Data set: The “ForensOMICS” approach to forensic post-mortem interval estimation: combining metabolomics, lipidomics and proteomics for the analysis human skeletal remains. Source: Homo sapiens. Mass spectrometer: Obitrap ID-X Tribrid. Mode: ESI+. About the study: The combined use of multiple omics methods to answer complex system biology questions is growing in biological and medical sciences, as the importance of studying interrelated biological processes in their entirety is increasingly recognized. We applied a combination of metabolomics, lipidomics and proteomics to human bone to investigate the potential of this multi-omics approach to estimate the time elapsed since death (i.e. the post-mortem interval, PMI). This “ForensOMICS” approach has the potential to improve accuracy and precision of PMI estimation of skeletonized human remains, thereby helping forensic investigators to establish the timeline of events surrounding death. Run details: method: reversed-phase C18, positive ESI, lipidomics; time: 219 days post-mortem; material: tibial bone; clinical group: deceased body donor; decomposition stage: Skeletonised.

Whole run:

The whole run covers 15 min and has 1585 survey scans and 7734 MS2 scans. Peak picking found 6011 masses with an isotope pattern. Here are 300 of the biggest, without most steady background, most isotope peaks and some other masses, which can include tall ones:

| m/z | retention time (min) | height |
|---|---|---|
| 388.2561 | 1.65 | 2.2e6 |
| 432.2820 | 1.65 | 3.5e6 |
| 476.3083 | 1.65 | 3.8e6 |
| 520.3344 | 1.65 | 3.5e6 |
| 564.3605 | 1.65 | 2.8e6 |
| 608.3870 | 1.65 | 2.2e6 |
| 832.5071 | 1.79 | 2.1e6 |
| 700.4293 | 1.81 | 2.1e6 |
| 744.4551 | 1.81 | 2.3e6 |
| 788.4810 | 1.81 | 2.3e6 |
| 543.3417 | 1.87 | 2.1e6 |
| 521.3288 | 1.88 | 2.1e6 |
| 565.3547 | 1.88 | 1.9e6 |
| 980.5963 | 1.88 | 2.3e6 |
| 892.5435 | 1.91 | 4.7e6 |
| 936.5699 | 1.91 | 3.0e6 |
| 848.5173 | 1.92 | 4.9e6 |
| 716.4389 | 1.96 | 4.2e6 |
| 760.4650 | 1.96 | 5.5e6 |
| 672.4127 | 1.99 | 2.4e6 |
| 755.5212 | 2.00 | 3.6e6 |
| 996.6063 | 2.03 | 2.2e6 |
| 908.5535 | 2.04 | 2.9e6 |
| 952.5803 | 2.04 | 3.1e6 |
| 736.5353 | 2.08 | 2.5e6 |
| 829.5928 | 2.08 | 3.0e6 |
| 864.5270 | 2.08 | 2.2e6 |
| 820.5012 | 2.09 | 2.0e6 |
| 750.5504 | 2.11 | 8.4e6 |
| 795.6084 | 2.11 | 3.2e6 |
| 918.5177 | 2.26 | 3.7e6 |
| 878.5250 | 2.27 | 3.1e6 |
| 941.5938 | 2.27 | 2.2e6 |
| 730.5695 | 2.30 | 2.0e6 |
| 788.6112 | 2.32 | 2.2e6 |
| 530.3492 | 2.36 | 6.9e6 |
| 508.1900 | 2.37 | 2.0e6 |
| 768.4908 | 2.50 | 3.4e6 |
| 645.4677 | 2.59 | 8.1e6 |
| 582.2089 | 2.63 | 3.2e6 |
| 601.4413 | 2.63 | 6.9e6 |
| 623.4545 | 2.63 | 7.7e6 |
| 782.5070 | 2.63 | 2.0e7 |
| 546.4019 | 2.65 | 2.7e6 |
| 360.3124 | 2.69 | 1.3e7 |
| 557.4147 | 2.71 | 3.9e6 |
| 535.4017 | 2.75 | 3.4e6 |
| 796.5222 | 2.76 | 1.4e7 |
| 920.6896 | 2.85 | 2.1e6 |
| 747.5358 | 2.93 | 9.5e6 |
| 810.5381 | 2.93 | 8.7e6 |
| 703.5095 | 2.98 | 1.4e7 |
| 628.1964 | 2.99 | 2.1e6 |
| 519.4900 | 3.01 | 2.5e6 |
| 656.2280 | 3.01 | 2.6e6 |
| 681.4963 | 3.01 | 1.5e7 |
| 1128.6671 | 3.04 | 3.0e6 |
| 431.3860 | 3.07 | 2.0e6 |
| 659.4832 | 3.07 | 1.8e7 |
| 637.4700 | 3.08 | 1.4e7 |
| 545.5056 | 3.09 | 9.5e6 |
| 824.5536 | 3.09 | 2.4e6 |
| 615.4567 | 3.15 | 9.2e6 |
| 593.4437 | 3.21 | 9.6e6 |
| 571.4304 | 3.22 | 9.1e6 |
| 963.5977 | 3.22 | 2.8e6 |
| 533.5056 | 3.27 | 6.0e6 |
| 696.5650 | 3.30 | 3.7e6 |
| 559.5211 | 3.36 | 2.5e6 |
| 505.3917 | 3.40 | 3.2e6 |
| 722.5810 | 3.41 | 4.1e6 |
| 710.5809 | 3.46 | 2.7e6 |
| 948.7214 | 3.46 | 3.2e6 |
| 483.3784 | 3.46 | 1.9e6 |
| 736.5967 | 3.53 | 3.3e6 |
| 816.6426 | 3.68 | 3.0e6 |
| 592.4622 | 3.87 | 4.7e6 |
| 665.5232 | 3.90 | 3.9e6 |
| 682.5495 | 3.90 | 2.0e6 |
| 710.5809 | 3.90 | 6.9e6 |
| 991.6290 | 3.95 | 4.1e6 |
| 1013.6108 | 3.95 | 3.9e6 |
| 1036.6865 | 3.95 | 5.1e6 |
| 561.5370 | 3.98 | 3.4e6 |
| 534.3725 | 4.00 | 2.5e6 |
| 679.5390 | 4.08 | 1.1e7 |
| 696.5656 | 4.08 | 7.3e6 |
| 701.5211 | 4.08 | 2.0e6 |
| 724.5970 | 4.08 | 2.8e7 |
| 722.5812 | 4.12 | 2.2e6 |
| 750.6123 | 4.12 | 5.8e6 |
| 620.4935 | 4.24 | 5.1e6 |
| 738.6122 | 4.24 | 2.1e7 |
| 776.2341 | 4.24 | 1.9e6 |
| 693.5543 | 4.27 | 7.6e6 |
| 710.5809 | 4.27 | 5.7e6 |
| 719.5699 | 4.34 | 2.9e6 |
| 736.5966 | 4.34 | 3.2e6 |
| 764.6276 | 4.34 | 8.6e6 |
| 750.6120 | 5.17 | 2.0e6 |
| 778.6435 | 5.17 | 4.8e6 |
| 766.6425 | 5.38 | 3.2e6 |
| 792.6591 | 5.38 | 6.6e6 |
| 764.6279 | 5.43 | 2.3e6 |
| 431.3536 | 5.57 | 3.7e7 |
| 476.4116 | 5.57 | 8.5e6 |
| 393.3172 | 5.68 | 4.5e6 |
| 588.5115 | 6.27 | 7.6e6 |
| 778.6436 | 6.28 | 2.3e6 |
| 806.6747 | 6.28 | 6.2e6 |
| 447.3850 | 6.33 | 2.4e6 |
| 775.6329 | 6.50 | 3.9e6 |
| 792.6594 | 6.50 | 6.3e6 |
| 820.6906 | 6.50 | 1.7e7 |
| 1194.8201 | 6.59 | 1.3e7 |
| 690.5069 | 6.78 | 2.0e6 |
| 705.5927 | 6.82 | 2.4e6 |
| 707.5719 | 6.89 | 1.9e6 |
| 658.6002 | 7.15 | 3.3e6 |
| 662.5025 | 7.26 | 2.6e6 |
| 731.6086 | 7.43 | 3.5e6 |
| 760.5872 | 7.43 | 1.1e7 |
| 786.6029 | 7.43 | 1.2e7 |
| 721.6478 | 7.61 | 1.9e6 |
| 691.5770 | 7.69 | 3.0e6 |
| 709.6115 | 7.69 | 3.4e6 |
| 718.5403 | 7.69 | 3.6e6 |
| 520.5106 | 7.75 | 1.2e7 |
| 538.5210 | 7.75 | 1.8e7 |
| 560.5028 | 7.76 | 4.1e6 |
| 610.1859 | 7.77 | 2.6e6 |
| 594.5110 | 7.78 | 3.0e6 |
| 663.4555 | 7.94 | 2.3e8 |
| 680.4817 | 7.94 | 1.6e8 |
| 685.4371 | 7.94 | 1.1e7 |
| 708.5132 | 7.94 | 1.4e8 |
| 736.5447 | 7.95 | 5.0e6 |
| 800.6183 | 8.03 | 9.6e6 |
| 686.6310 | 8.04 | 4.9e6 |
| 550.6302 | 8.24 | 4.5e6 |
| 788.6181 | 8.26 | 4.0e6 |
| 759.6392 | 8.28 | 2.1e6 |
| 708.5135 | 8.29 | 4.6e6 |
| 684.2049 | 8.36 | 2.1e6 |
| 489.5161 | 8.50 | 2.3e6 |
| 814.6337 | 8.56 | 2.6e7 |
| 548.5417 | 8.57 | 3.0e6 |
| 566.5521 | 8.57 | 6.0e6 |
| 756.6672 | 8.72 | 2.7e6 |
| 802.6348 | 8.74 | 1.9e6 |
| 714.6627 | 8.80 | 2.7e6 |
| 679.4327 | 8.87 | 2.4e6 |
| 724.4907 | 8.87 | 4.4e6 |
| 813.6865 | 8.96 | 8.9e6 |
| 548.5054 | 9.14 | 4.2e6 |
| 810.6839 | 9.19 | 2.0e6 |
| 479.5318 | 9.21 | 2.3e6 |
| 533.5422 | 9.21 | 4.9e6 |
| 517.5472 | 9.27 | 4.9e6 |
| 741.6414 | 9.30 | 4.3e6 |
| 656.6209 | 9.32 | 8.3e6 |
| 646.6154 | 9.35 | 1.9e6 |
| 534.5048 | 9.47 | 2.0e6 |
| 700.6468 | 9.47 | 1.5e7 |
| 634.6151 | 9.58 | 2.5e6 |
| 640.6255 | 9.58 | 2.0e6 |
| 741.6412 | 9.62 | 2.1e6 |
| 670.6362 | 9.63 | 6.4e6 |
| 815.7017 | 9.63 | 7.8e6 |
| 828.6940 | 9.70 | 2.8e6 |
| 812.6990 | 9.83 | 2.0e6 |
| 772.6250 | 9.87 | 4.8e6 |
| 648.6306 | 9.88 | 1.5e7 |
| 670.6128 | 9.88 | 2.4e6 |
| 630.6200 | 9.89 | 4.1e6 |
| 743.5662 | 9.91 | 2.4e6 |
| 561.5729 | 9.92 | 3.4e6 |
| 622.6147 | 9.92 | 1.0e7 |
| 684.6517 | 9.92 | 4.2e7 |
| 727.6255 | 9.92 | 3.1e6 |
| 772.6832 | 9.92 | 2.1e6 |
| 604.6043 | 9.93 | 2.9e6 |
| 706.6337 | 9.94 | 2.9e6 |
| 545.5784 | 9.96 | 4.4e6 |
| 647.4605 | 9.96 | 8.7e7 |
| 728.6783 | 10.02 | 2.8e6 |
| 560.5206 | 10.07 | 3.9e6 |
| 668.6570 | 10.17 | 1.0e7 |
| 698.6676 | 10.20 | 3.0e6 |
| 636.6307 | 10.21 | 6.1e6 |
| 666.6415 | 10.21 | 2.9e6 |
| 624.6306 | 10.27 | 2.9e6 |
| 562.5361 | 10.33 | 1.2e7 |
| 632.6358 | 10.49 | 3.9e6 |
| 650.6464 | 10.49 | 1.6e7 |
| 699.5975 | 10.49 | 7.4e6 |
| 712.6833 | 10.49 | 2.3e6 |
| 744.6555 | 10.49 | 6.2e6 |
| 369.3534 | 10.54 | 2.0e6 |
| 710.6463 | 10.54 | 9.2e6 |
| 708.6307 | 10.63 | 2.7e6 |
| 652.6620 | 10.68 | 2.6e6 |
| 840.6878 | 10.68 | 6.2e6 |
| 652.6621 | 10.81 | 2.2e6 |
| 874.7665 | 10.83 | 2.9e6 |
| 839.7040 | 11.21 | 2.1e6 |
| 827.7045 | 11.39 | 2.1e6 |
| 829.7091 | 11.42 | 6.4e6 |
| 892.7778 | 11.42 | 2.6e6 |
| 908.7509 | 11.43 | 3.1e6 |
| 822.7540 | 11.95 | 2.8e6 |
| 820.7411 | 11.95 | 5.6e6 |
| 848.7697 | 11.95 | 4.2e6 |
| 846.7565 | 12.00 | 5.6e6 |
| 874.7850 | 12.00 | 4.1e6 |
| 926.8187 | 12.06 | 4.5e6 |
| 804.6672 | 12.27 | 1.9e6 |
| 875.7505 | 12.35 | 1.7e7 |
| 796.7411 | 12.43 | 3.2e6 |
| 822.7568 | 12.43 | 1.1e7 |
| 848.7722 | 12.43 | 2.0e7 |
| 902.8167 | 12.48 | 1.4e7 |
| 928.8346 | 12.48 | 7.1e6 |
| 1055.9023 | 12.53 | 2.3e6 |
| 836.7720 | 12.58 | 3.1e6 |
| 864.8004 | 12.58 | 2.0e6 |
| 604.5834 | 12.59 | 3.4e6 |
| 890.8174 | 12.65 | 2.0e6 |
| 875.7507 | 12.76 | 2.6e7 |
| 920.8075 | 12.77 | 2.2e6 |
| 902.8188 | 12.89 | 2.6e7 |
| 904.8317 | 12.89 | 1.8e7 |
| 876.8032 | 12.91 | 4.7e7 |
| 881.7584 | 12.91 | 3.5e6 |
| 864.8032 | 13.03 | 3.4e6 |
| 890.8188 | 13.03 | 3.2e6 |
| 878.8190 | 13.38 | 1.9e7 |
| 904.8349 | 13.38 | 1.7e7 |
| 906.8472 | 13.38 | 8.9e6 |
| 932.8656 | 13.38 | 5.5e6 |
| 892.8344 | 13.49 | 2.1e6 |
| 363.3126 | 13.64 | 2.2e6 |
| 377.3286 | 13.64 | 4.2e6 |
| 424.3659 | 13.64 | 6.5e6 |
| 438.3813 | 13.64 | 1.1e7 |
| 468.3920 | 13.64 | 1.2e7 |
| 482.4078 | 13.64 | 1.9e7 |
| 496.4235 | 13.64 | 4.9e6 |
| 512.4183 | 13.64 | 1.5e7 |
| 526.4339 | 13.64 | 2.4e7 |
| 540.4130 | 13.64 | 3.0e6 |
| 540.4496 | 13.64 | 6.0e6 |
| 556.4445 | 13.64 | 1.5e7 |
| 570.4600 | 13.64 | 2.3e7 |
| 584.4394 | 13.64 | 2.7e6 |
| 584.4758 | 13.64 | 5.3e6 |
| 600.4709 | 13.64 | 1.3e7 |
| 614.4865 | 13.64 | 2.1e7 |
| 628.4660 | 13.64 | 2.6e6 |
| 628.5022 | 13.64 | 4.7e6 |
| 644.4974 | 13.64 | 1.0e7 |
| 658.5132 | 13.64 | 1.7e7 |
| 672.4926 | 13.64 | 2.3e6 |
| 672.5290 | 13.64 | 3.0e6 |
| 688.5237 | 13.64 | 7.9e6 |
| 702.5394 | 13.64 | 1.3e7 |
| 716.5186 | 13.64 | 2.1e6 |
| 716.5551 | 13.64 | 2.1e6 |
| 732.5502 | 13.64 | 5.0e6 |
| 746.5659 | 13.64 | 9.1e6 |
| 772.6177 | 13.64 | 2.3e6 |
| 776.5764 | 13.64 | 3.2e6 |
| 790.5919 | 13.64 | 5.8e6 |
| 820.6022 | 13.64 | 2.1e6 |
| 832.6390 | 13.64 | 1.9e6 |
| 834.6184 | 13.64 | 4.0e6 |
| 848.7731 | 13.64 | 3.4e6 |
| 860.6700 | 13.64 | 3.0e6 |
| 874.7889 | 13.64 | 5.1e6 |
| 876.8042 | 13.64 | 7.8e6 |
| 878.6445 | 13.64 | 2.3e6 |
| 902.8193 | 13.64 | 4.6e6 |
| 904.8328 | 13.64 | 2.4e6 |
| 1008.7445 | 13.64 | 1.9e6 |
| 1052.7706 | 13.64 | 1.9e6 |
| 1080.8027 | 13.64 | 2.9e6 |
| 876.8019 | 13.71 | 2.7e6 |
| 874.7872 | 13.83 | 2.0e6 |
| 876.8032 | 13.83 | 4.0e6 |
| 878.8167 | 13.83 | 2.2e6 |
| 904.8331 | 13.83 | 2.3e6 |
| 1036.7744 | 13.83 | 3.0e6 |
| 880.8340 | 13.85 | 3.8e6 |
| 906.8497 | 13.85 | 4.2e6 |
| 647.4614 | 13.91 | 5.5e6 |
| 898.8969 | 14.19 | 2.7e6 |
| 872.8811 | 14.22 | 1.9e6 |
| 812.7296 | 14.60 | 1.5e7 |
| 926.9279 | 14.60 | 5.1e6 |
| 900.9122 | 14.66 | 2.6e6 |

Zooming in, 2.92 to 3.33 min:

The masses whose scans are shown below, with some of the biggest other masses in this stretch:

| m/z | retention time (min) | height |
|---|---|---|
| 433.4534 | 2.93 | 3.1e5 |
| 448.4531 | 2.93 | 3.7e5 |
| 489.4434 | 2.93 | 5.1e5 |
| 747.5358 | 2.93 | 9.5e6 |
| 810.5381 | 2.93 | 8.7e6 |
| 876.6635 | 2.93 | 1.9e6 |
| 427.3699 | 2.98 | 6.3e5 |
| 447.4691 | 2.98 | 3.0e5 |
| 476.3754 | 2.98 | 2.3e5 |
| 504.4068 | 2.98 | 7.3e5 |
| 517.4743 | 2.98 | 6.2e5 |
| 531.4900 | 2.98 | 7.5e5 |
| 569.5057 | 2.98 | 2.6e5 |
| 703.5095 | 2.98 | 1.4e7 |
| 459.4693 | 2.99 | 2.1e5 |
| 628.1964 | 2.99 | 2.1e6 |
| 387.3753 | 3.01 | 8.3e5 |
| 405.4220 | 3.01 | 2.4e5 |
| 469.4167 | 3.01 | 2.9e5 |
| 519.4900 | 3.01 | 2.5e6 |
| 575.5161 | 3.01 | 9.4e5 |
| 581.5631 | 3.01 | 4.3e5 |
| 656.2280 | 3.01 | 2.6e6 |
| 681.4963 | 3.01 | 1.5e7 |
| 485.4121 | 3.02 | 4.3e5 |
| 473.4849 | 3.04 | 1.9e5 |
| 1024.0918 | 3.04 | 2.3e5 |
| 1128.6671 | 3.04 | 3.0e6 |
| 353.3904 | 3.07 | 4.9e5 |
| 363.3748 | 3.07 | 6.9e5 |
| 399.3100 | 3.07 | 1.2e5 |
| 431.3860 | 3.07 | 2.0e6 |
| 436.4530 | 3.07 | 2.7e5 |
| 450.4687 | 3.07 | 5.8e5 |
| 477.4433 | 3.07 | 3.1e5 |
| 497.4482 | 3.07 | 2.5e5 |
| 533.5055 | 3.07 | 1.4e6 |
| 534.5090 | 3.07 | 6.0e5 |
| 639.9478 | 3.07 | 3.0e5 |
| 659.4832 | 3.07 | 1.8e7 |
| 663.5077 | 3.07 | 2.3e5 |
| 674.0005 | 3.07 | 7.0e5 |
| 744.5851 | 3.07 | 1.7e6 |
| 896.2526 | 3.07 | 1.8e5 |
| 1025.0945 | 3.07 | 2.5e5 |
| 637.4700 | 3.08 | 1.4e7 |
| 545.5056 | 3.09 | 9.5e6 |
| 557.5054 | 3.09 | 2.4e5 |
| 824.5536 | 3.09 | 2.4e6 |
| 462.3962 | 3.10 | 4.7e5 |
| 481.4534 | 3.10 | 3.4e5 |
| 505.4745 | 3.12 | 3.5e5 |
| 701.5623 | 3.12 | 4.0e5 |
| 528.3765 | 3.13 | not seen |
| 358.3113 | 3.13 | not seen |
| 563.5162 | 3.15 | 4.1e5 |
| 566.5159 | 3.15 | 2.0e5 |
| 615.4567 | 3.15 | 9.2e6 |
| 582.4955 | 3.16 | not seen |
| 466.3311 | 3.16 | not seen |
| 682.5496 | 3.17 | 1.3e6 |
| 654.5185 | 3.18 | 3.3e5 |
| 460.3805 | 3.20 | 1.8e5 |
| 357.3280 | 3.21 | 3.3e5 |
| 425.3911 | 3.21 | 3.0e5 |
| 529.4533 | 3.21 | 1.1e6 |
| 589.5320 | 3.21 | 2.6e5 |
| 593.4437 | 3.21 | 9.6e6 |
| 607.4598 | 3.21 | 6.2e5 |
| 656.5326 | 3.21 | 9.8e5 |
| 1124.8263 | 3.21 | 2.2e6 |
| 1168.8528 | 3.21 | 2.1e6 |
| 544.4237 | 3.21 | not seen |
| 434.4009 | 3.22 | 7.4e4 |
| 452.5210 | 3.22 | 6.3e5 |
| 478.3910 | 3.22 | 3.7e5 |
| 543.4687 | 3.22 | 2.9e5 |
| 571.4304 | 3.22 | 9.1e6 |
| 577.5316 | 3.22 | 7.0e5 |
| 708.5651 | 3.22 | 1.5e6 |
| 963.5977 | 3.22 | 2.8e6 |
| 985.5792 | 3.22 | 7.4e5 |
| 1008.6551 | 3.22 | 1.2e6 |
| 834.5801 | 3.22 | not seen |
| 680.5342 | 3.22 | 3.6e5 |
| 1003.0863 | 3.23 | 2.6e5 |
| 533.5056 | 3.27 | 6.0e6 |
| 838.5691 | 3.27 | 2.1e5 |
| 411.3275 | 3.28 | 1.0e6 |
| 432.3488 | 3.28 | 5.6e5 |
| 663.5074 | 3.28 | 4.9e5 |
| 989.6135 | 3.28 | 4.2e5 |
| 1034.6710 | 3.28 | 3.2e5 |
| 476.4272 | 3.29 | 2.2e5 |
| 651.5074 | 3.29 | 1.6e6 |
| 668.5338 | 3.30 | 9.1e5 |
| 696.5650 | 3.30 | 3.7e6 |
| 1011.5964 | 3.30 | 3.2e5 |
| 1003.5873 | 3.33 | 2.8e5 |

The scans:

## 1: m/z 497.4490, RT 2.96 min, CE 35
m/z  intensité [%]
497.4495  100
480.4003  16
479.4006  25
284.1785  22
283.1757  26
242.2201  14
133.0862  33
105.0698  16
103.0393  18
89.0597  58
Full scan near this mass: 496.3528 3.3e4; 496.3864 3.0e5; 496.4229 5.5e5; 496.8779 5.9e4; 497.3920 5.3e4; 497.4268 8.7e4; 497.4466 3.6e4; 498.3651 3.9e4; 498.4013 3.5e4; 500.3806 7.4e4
By mass alone: 105.0698 C8H9+, 103.0393 C4H7O3+, 89.0597 C4H9O2+. No formula scored well. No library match. The spectrum may be mixed.

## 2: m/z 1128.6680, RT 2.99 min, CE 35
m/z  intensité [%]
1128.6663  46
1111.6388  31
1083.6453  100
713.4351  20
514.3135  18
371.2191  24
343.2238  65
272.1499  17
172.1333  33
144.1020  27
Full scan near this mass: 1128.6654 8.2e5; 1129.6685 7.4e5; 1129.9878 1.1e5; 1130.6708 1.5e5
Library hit: valinomycin; C54H90N6O18; [M+NH4]+; CC1OC(=O)C(C(C)C)N=C(O)C(C(C)C)OC(=O)C(C(C)C)N=C(O)C(C)OC(=O)C(C(C)C)N=C(O)C(C(C)C)OC(=O)C(C(C)C)N=C(O)C(C)OC(=O)C(C(C)C)N=C(O)C(C(C)C)OC(=O)C(C(C)C)N=C1O.
Peak formulas, by exact mass: 1128.6663: precursor; 1111.6388: C54H91N6O18+ (loss of NH3); 1083.6453: C53H91N6O17+ (loss of CH3NO); 172.1333: C9H18NO2+; 144.1020: C7H14NO2+

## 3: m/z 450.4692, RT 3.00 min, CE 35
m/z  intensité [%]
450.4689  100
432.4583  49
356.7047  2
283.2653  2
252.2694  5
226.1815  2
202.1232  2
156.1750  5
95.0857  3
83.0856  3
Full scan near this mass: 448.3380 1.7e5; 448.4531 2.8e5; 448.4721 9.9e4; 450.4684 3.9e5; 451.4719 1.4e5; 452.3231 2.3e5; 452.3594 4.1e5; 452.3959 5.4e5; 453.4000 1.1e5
Ion formula probably C30H60NO+. A better scan would help confirm this.
Peak formulas, by exact mass: 450.4689: precursor; 432.4583: C30H58N+ (loss of H2O); 252.2694: C17H34N+; 156.1750: C10H22N+; 95.0857: C7H11+; 83.0856: C6H11+
Chance of each structure for C30H59NO [M+H]+: 0.10 1-[(9Z,12Z)-octadeca-9,12-dienoxy]dodecan-2-amine, CCCCCC=CCC=CCCCCCCCCOCC(N)CCCCCCCCCC; 0.05 2-(decylamino)-3-tetradecylidenecyclohexan-1-ol, CCCCCCCCCCCCCC=C1CCCC(O)C1NCCCCCCCCCC; 0.85 something else

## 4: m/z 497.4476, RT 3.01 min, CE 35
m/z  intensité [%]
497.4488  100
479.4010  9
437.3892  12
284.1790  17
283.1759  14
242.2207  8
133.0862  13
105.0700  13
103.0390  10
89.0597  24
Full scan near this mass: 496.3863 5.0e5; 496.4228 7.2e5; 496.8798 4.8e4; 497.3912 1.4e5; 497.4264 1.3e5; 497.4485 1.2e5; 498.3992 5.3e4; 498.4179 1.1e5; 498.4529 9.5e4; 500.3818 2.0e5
By mass alone: 105.0700 C8H9+, 103.0390 C4H7O3+, 89.0597 C4H9O2+. No formula scored well. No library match. The spectrum may be mixed.

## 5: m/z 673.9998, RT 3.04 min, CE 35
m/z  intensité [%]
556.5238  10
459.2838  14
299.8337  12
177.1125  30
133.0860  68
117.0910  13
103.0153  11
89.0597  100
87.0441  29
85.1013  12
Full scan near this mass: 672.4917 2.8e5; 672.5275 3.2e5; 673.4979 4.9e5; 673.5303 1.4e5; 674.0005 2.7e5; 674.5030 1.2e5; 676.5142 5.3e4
By mass alone: 117.0910 C6H13O2+, 89.0597 C4H9O2+, 87.0441 C4H7O2+, 85.1013 C6H13+. No formula scored well. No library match. The spectrum may be mixed.

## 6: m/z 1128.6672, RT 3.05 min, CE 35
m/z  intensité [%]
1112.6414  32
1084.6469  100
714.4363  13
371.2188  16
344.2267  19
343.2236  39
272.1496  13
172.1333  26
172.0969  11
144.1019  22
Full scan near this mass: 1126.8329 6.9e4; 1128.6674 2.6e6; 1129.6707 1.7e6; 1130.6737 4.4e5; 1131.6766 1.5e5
Ion C54H94N7O18+, likely [M+NH4]+ of C54H90N6O18; structure open.
Peak formulas, by exact mass: 272.1496: C13H22NO5+; 172.1333: C9H18NO2+; 172.0969: C8H14NO3+; 144.1019: C7H14NO2+
Chance of each structure for C54H90N6O18 [M+NH4]+: 0.23 valinomycin, CC1OC(=O)C(C(C)C)N=C(O)C(C(C)C)OC(=O)C(C(C)C)N=C(O)C(C)OC(=O)C(C(C)C)N=C(O)C(C(C)C)OC(=O)C(C(C)C)N=C(O)C(C)OC(=O)C(C(C)C)N=C(O)C(C(C)C)OC(=O)C(C(C)C)N=C1O; 0.08 CC1OC(=O)C(C(C)C)NC(=O)C(C(C)C)NC(=O)C(C(C)C)OC(=O)C(C)OC(=O)C(C(C)C)NC(=O)C(C(C)C)OC(=O)C(C(C)C)NC(=O)C(C)OC(=O)C(C(C)C)NC(=O)C(C(C)C)OC(=O)C(C(C)C)NC1=O; 0.04 CC1NC(=O)C(C(C)C)OC(=O)C(C(C)C)NC(=O)C(C(C)C)OC(=O)C(C)NC(=O)C(C(C)C)OC(=O)C(C(C)C)NC(=O)C(C(C)C)OC(=O)C(C)NC(=O)C(C(C)C)OC(=O)C(C(C)C)NC(=O)C(C(C)C)OC1=O (in silico); 0.65 something else

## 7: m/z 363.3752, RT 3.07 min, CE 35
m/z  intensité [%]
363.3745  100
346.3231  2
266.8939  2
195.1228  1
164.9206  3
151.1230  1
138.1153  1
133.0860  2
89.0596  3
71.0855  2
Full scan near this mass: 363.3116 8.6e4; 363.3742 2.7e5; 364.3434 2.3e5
By mass alone: 151.1230 C9H15N2+, 89.0596 C4H9O2+, 71.0855 C5H11+. No formula scored well. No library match.

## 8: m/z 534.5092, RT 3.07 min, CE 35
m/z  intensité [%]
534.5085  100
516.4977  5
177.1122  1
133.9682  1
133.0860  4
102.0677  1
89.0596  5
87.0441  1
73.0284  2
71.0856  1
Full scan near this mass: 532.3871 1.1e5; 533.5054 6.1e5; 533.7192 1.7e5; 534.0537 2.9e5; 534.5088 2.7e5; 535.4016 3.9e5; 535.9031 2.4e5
Mass differences fit H2O to 516.4977. By mass alone: 89.0596 C4H9O2+, 87.0441 C4H7O2+, 73.0284 C3H5O2+, 71.0856 C5H11+. No formula scored well. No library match. The spectrum may be mixed.

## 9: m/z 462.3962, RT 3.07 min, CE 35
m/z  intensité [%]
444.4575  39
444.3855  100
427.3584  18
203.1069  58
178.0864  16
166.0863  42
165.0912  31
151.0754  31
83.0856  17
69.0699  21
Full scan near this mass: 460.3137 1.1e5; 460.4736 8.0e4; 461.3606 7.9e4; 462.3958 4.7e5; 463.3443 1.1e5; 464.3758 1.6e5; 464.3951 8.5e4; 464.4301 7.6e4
Ion formula probably C29H52NO3+.
Peak formulas, by exact mass: 444.3855: C29H50NO2+ (loss of H2O); 427.3584: C29H47O2+ (loss of H2O + NH3); 203.1069: C13H15O2+; 178.0864: C10H12NO2+; 166.0863: C9H12NO2+; 165.0912: C10H13O2+; 151.0754: C9H11O2+; 83.0856: C6H11+; 69.0699: C5H9+

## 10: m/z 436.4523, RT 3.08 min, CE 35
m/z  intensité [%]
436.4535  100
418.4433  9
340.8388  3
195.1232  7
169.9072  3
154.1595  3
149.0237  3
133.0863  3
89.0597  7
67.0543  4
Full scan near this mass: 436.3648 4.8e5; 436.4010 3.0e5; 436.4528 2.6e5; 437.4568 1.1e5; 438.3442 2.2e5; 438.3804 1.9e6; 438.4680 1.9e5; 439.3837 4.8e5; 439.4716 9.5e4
By mass alone: 154.1595 C10H20N+, 89.0597 C4H9O2+, 67.0543 C5H7+. No formula scored well. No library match. The spectrum may be mixed.

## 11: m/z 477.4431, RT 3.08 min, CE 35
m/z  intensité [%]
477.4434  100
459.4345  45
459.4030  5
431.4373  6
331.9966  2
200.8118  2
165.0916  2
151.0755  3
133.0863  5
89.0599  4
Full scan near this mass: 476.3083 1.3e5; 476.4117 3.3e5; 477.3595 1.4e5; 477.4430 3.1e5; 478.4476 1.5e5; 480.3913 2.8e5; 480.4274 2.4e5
Mass differences fit CH2O2 to 431.4373. By mass alone: 89.0599 C4H9O2+. No formula scored well. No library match.

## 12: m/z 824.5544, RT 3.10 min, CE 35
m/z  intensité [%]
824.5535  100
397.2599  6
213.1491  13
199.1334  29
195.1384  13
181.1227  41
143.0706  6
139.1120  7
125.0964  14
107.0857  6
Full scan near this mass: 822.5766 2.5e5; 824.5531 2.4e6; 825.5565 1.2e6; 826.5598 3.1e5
[M+NH4]+ of C45H74O12; a weak lead is CCC1CC2CCC(O2)C(C)C(=O)OC(C)CC2CCC(O2)C(C)C(=O)OC(C(C)C)CC2CCC(O2)C(C)C(=O)OC(C(C)C)CC2CCC(O2)C(C)C(=O)O1 or something close to it.
Peak formulas, by exact mass: 824.5535: precursor; 397.2599: C22H37O6+; 213.1491: C12H21O3+; 199.1334: C11H19O3+; 195.1384: C12H19O2+; 181.1227: C11H17O2+; 143.0706: C7H11O3+; 139.1120: C9H15O+; 125.0964: C8H13O+; 107.0857: C8H11+
Chance of each structure for C45H74O12 [M+NH4]+: 0.21 CCC1CC2CCC(O2)C(C)C(=O)OC(C)CC2CCC(O2)C(C)C(=O)OC(C(C)C)CC2CCC(O2)C(C)C(=O)OC(C(C)C)CC2CCC(O2)C(C)C(=O)O1; 0.16 CCC1CC2CCC(O2)C(C)C(=O)OC(C(C)C)CC2CCC(O2)C(C)C(=O)OC(C(C)C)CC2CCC(O2)C(C)C(=O)OC(C)CC2CCC(O2)C(C)C(=O)O1; 0.06 CCC1CC2CCC(O2)C(C)C(=O)OC(CC)CC2CCC(O2)C(C)C(=O)OC(C(C)C)CC2CCC(O2)C(C)C(=O)OC(CC)CC2CCC(O2)C(C)C(=O)O1 (in silico); 0.57 something else

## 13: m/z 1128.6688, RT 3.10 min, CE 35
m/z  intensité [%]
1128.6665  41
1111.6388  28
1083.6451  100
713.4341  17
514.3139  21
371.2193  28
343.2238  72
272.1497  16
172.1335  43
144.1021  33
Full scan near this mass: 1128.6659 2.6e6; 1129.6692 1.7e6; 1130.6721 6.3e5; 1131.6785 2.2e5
Putatively valinomycin (C54H90N6O18, [M+NH4]+): O=C1OC(C(C)C)C(O)=NC(C(C)C)C(=O)OC(C)C(O)=NC(C(C)C)C(=O)OC(C(C)C)C(O)=NC(C(C)C)C(=O)OC(C)C(O)=NC(C(C)C)C(=O)OC(C(C)C)C(O)=NC(C(C)C)C(=O)OC(C)C(O)=NC1C(C)C.
Peak formulas, by exact mass: 1128.6665: precursor; 1111.6388: C54H91N6O18+ (loss of NH3); 1083.6451: C53H91N6O17+ (loss of CH3NO); 272.1497: C13H22NO5+; 172.1335: C9H18NO2+; 144.1021: C7H14NO2+

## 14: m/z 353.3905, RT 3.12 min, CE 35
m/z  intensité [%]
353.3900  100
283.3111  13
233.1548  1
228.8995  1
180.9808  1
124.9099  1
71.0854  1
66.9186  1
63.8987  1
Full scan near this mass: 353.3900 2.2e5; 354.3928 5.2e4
Ion formula probably C23H49N2+. A better scan would help confirm this.
Peak formulas, by exact mass: 353.3900: precursor; 283.3111: C18H39N2+ (loss of C5H10); 71.0854: C5H11+
Chance of each structure for C23H48N2 [M+H]+: 0.10 1-(11,11-dimethyldodecyl)-4-(2,2-dimethylpropyl)piperazine, CC(C)(C)CCCCCCCCCCN1CCN(CC(C)(C)C)CC1; 0.90 something else

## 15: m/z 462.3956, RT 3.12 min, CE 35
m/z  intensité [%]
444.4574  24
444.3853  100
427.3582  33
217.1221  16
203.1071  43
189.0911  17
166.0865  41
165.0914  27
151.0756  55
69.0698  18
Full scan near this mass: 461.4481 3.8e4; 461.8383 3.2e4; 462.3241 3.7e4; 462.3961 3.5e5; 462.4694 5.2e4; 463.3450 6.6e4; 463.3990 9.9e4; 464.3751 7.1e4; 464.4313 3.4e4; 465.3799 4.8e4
Ion formula probably C29H52NO3+.
Peak formulas, by exact mass: 444.3853: C29H50NO2+ (loss of H2O); 427.3582: C29H47O2+ (loss of H2O + NH3); 217.1221: C14H17O2+; 203.1071: C13H15O2+; 189.0911: C12H13O2+; 166.0865: C9H12NO2+; 165.0914: C10H13O2+; 151.0756: C9H11O2+; 69.0698: C5H9+

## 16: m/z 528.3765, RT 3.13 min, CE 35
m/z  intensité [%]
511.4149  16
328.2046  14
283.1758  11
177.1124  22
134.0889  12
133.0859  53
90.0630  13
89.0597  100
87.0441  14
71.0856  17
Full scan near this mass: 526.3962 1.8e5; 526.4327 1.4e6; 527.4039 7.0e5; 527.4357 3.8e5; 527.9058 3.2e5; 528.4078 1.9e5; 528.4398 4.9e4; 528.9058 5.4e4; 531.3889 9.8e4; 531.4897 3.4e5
By mass alone: 89.0597 C4H9O2+, 87.0441 C4H7O2+, 71.0856 C5H11+. Formula candidates: C25H54NO10+, score 0.13. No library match.

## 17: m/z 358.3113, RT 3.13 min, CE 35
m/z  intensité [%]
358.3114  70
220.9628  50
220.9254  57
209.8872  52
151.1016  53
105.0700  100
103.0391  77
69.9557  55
Ion formula probably C24H40NO+. A better scan would help confirm this. Some main peaks are unassigned, so the spectrum may be mixed.

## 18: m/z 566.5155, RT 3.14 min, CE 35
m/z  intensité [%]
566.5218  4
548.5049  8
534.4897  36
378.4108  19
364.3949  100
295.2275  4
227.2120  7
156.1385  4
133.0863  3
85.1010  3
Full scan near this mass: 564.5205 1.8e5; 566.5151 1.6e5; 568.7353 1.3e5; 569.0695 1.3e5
Ion formula probably C35H68NO4+.
Peak formulas, by exact mass: 548.5049: C35H66NO3+ (loss of H2O); 534.4897: C34H64NO3+ (loss of CH4O); 378.4108: C26H52N+; 364.3949: C25H50N+; 295.2275: C18H31O3+

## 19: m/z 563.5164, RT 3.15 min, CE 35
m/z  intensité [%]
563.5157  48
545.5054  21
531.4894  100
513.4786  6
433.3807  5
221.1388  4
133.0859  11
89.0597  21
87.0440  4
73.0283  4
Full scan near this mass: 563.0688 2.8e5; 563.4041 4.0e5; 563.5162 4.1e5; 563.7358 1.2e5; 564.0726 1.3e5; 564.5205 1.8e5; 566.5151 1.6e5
Mass differences fit CH4O to 531.4894. By mass alone: 89.0597 C4H9O2+. No formula scored well. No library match. The spectrum may be mixed.

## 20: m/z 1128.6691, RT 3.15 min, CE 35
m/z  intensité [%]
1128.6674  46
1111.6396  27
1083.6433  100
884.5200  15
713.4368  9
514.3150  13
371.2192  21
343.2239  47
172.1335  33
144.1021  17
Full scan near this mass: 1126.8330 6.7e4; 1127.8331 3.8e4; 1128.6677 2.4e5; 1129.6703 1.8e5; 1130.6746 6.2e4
C54H90N6O18, [M+NH4]+: valinomycin or an isomer (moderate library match). CC1OC(=O)C(C(C)C)N=C(O)C(C(C)C)OC(=O)C(C(C)C)N=C(O)C(C)OC(=O)C(C(C)C)N=C(O)C(C(C)C)OC(=O)C(C(C)C)N=C(O)C(C)OC(=O)C(C(C)C)N=C(O)C(C(C)C)OC(=O)C(C(C)C)N=C1O.
Peak formulas, by exact mass: 1128.6674: precursor; 1111.6396: C54H91N6O18+ (loss of NH3); 1083.6433: C53H91N6O17+ (loss of CH3NO); 713.4368: C40H61N2O9+; 172.1335: C9H18NO2+; 144.1021: C7H14NO2+

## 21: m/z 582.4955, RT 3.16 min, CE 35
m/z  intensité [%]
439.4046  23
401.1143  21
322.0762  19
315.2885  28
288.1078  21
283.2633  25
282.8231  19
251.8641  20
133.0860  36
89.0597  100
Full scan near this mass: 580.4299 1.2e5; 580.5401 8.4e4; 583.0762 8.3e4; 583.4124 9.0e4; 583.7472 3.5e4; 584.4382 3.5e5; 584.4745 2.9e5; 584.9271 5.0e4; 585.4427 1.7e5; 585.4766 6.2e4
Ion C31H68NO8+, likely [M+NH4]+ of C31H64O8; structure open.

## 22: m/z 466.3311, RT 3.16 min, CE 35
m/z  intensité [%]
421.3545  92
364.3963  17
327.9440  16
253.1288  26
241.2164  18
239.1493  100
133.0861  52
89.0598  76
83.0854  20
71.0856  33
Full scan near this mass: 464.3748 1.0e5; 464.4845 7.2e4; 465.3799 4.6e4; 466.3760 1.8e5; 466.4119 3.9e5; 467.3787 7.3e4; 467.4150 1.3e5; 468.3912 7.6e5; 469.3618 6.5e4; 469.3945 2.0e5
Ion formula probably C23H49NO6P+. A better scan would help confirm this.

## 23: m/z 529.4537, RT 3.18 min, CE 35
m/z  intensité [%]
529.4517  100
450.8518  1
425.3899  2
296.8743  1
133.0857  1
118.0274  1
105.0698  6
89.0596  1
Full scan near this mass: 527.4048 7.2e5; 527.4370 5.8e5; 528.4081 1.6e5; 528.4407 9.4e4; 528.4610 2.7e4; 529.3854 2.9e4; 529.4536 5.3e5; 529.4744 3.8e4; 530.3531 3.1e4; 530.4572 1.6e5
By mass alone: 105.0698 C8H9+, 89.0596 C4H9O2+. No formula scored well. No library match.

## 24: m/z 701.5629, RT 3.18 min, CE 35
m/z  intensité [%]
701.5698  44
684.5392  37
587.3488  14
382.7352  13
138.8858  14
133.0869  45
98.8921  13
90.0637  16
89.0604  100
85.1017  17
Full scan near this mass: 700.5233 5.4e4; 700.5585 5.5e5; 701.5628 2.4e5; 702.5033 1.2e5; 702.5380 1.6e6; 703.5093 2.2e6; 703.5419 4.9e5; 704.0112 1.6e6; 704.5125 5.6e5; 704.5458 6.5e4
Ion C36H78NO11+, likely [M+NH4]+ of C36H74O11; structure open. The selected precursor is its M+1 isotope peak.

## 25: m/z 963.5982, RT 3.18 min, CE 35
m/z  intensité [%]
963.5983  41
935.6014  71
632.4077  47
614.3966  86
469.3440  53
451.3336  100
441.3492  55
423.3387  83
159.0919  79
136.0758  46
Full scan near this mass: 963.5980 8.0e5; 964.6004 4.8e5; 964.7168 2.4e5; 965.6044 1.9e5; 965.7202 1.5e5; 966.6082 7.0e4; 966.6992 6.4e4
Mass differences fit CO to 935.6014. By mass alone: 159.0919 C10H11N2+, 136.0758 C8H10NO+. No formula scored well. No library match.

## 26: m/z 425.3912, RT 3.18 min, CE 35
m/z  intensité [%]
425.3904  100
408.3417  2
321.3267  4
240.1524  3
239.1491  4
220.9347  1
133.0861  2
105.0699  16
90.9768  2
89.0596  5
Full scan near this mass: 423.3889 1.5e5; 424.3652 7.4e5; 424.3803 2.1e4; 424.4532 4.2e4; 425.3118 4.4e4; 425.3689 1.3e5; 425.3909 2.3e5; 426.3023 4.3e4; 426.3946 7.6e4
By mass alone: 105.0699 C8H9+, 89.0596 C4H9O2+. No formula scored well. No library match.

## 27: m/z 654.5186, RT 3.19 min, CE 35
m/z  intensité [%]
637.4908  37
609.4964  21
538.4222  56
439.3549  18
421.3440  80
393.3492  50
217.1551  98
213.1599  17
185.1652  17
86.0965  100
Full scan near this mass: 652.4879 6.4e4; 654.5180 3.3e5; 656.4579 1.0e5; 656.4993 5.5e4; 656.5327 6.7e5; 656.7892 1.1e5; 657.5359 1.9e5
Mass differences fit NH3 to 637.4908, CH3NO to 609.4964. By mass alone: 86.0965 C5H12N+. Formula candidates: C38H69N3NaO4+, score 0.18. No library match.

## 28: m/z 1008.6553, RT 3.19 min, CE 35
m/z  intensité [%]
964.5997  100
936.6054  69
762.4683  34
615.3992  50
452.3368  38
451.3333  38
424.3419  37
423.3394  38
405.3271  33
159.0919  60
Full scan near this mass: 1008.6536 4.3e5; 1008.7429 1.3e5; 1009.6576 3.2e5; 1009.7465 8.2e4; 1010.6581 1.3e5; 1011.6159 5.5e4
By mass alone: 159.0919 C10H11N2+. No formula scored well. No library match.

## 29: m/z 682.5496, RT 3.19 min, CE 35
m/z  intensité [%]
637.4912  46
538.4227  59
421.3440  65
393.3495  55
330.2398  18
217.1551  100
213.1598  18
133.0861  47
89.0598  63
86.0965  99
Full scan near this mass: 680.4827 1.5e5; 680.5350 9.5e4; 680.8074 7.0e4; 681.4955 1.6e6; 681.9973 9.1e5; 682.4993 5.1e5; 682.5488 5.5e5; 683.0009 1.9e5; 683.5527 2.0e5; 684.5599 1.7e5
Ion C37H72N5O6+, likely [M+NH4]+ of C37H68N4O6; structure open. A better scan would help confirm this. The spectrum may be mixed.
Peak formulas, by exact mass: 637.4912: C35H65N4O6+ (loss of C2H7N); 538.4227: C30H56N3O5+; 421.3440: C25H45N2O3+; 330.2398: C16H32N3O4+; 217.1551: C10H21N2O3+; 213.1598: C11H21N2O2+; 86.0965: C5H12N+

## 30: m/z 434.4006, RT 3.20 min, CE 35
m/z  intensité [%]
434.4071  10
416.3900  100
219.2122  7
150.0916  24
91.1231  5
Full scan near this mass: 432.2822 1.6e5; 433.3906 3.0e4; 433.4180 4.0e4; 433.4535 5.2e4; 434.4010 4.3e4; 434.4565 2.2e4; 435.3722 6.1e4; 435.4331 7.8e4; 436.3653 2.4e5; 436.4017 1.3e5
Ion formula probably C28H52NO2+.
Peak formulas, by exact mass: 416.3900: C28H50NO+ (loss of H2O); 150.0916: C9H12NO+

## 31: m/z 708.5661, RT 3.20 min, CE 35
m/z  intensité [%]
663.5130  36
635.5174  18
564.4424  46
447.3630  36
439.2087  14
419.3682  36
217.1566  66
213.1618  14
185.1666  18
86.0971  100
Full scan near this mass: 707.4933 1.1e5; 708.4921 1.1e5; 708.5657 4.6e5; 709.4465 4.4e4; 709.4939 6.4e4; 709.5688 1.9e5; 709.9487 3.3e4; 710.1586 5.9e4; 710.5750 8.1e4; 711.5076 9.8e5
By mass alone: 86.0971 C5H12N+. No formula scored well. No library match.

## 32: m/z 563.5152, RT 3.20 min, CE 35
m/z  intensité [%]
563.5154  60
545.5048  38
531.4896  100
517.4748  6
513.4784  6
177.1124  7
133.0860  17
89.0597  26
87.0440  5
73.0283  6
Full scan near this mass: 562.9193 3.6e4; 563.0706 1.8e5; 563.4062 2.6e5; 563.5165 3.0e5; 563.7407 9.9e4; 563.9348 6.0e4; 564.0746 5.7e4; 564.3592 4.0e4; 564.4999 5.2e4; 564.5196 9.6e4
Ion formula probably C35H67N2O3+. Another ion of the same compound would help confirm this. The spectrum may be mixed.
Peak formulas, by exact mass: 563.5154: precursor; 545.5048: C35H65N2O2+ (loss of H2O); 531.4896: C34H63N2O2+ (loss of CH4O); 517.4748: C33H61N2O2+ (loss of C2H6O); 513.4784: C34H61N2O+; 87.0440: C4H7O2+; 73.0283: C3H5O2+

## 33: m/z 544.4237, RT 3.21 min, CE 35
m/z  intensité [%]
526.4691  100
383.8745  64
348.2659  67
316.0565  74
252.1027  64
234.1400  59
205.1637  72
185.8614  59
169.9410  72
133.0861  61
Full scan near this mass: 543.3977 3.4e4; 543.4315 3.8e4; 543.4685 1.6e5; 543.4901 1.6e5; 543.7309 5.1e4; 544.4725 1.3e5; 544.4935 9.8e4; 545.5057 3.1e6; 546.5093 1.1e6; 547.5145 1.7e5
Ion formula probably C30H58NO7+. A better scan would help confirm this.

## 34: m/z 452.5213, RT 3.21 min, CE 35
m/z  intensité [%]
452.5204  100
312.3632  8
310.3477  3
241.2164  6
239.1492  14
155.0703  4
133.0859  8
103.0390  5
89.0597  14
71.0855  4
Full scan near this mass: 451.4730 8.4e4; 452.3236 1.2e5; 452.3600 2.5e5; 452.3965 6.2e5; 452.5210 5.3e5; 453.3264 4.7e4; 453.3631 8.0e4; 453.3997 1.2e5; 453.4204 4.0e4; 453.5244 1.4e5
Ion formula probably C31H66N+. The spectrum may be mixed.

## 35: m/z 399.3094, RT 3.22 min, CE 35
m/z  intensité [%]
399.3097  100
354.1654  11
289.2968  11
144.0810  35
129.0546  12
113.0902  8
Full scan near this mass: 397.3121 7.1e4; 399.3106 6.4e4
By mass alone: 144.0810 C10H10N+, 129.0546 C6H9O3+. No formula scored well. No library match.

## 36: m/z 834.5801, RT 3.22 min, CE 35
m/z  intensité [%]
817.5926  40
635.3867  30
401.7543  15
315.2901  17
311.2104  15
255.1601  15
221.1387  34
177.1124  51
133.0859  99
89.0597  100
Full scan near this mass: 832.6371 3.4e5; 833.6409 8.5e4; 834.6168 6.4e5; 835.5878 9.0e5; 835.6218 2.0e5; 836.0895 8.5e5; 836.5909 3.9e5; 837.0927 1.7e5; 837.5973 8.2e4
By mass alone: 89.0597 C4H9O2+. No formula scored well. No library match.

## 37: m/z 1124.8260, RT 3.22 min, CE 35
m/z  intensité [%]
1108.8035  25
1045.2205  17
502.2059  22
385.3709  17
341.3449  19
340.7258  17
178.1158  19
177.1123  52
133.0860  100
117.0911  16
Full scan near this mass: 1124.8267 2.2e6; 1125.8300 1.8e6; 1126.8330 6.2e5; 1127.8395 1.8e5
[M+NH4]+ of C56H114O20; a weak lead is CCCCCCCCCCCCCCCCCCOCCOCCOCCOCCOCCOCCOCCOCCOCCOCCOCCOCCOCCOCCOCCOCCOCCOCCOCCO or something close to it. A better scan would help confirm this.
Peak formulas, by exact mass: 385.3709: C27H47N+•; 177.1123: C8H17O4+; 117.0911: C6H13O2+

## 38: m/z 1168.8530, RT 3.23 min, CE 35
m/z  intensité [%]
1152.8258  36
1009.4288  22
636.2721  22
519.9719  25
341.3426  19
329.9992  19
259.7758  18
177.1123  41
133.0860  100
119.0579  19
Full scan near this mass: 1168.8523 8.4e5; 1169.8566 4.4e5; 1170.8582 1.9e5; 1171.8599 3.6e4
Ion C58H122NO21+, likely [M+NH4]+ of C58H118O21; structure open. A better scan would help confirm this.
Peak formulas, by exact mass: 341.3426: C22H45O2+; 177.1123: C8H17O4+
Chance of each structure for C58H118O21 [M+NH4]+: 0.23 CCCCCCCCCCCCCCCCCCOCCOCCOCCOCCOCCOCCOCCOCCOCCOCCOCCOCCOCCOCCOCCOCCOCCOCCOCCOCCO; 0.77 something else

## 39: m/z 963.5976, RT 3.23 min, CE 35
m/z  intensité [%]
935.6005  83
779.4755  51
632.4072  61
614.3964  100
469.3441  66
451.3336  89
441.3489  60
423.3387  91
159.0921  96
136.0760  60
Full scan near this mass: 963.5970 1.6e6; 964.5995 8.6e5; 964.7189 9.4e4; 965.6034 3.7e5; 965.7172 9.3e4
Mass differences fit CO to 935.6005. By mass alone: 159.0921 C10H11N2+, 136.0760 C8H10NO+. No formula scored well. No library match.

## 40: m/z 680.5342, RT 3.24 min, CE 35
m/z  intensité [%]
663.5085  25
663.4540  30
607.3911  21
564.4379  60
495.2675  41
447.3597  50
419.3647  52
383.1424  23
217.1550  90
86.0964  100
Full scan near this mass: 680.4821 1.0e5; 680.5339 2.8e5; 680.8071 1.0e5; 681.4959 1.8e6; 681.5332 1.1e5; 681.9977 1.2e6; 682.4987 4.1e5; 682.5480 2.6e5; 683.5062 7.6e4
By mass alone: 86.0964 C5H12N+. No formula scored well. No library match.

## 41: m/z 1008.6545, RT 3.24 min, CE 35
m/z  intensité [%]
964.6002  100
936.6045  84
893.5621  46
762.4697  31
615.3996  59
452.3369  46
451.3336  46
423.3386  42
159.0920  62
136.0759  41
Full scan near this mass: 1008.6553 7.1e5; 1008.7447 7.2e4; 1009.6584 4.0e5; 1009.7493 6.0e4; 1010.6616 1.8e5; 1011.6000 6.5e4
By mass alone: 159.0920 C10H11N2+, 136.0759 C8H10NO+. No formula scored well. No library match.

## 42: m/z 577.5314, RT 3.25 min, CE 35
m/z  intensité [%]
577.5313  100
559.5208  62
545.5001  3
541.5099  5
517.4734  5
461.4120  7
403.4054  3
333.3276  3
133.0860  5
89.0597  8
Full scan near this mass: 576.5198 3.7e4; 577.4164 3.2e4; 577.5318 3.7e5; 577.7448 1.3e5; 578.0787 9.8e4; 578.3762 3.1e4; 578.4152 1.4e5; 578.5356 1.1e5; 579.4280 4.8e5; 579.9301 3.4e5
Ion formula probably C36H69N2O3+. Another ion of the same compound would help confirm this.
Peak formulas, by exact mass: 577.5313: precursor; 559.5208: C36H67N2O2+ (loss of H2O); 541.5099: C36H65N2O+ (loss of 2 H2O); 517.4734: C33H61N2O2+ (loss of C3H8O); 461.4120: C29H53N2O2+; 403.4054: C27H51N2+; 333.3276: C22H41N2+

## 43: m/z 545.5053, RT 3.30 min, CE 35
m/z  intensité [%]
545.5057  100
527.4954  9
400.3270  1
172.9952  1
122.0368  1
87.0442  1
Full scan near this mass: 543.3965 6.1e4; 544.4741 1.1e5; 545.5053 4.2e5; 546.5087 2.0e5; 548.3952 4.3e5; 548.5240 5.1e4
Level 4: C35H64N2O2 | [M+H]+.
Peak formulas, by exact mass: 545.5057: precursor; 527.4954: C35H63N2O+ (loss of H2O); 87.0442: C4H7O2+

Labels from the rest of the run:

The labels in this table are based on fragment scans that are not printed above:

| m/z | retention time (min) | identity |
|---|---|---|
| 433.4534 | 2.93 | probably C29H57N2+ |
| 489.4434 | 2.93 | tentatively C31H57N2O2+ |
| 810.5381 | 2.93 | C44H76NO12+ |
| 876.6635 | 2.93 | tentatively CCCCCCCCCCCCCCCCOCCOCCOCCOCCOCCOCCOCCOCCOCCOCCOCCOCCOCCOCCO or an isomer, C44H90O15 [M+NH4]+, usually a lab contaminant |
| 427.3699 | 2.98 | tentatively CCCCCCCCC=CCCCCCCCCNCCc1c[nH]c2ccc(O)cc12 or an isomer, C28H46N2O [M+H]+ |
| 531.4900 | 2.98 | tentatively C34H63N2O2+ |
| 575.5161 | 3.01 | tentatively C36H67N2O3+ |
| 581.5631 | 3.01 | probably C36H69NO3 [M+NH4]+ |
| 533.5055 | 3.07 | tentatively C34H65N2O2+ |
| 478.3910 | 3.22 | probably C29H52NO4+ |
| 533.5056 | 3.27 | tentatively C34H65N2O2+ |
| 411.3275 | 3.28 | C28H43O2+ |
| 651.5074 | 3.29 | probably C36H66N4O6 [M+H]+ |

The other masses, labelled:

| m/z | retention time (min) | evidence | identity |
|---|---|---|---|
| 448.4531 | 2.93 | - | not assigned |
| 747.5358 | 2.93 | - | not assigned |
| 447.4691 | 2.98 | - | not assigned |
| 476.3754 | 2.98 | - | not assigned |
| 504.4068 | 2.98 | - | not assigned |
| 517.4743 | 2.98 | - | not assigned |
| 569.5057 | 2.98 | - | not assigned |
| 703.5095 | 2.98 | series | probably an ethoxylated polymer, one of a series with steps of C2H4O |
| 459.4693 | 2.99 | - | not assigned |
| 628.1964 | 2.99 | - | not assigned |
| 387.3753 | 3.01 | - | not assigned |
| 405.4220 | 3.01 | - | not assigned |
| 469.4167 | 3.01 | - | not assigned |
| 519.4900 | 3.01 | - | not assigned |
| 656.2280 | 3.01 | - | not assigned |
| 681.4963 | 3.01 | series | probably an ethoxylated polymer, one of a series with steps of C2H4O |
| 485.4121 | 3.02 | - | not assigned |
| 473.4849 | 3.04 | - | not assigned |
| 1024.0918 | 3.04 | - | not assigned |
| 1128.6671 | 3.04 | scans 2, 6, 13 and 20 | putatively valinomycin, C54H90N6O18 [M+NH4]+ |
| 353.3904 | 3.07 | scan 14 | tentatively C23H49N2+ |
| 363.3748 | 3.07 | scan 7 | not assigned |
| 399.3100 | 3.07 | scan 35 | not assigned |
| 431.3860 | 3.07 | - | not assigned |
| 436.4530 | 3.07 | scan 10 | not assigned |
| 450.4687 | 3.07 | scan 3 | tentatively C30H60NO+ |
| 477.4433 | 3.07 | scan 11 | not assigned |
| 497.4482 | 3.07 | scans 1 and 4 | not assigned |
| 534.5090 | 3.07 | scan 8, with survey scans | probably an isotope peak of 533.5055 |
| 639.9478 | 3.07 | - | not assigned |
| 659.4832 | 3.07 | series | probably an ethoxylated polymer, one of a series with steps of C2H4O |
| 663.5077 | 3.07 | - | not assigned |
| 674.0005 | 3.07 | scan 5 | not assigned |
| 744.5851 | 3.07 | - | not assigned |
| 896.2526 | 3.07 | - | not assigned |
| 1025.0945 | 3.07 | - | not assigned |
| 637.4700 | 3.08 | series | probably an ethoxylated polymer, one of a series with steps of C2H4O |
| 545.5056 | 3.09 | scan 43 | probably C35H64N2O2 [M+H]+ |
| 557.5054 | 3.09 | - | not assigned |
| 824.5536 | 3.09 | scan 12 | tentatively CCC1CC2CCC(O2)C(C)C(=O)OC(C)CC2CCC(O2)C(C)C(=O)OC(C(C)C)CC2CCC(O2)C(C)C(=O)OC(C(C)C)CC2CCC(O2)C(C)C(=O)O1 or an isomer, C45H74O12 [M+NH4]+ |
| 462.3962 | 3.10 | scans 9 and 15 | tentatively C29H52NO3+ |
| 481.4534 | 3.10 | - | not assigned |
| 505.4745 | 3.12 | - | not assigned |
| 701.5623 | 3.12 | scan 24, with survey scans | probably an isotope peak of 700.5587 |
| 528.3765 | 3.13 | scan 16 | not assigned |
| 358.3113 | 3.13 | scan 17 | tentatively C24H40NO+ (the spectrum may be mixed) (not in the survey scan, so doubtful) |
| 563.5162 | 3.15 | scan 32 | tentatively C35H67N2O3+ (the spectrum may be mixed) |
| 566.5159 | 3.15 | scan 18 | tentatively C35H68NO4+ |
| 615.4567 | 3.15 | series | probably an ethoxylated polymer, one of a series with steps of C2H4O |
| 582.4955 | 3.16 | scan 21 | probably C31H64O8 [M+NH4]+ (not in the survey scan, so doubtful) |
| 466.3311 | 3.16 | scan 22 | tentatively C23H49NO6P+ (not in the survey scan, so doubtful) |
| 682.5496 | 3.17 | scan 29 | probably C37H68N4O6 [M+NH4]+ (the spectrum may be mixed) |
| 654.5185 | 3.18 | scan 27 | not assigned |
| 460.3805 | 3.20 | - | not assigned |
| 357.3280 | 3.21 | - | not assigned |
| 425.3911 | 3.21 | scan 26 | not assigned |
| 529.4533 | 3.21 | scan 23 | not assigned |
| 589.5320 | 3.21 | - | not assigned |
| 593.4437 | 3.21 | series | probably an ethoxylated polymer, one of a series with steps of C2H4O |
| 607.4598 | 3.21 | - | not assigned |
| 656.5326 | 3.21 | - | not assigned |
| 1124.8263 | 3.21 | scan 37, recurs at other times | tentatively CCCCCCCCCCCCCCCCCCOCCOCCOCCOCCOCCOCCOCCOCCOCCOCCOCCOCCOCCOCCOCCOCCOCCOCCOCCO or an isomer, C56H114O20 [M+NH4]+, usually a lab contaminant (perhaps background, or a peak's tail) |
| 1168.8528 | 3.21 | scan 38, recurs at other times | probably C58H118O21 [M+NH4]+ (perhaps background, or a peak's tail) |
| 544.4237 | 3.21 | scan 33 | tentatively C30H58NO7+ (not in the survey scan, so doubtful) |
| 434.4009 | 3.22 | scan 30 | tentatively C28H52NO2+ |
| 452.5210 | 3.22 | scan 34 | tentatively C31H66N+ (the spectrum may be mixed) |
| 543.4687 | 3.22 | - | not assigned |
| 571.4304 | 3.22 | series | probably an ethoxylated polymer, one of a series with steps of C2H4O |
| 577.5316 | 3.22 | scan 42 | tentatively C36H69N2O3+ |
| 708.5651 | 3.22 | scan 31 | not assigned |
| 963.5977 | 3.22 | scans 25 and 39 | not assigned |
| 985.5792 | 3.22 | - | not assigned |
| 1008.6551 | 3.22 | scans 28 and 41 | not assigned |
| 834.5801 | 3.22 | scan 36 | not assigned |
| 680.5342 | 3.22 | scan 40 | not assigned |
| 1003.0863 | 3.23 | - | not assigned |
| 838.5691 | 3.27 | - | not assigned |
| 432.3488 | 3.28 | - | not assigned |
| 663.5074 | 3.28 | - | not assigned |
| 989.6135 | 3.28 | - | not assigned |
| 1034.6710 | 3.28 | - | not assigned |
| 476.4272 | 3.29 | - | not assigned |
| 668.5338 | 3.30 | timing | probably [M+NH4]+ of the molecule that gives 651.5074 (C36H66N4O6) |
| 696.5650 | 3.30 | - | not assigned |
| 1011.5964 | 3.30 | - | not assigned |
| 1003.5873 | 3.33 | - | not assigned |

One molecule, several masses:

- At 3.29 min, 2 masses probably come from one molecule, C36H66N4O6: 651.5074 [M+H]+ and 668.5338 [M+NH4]+.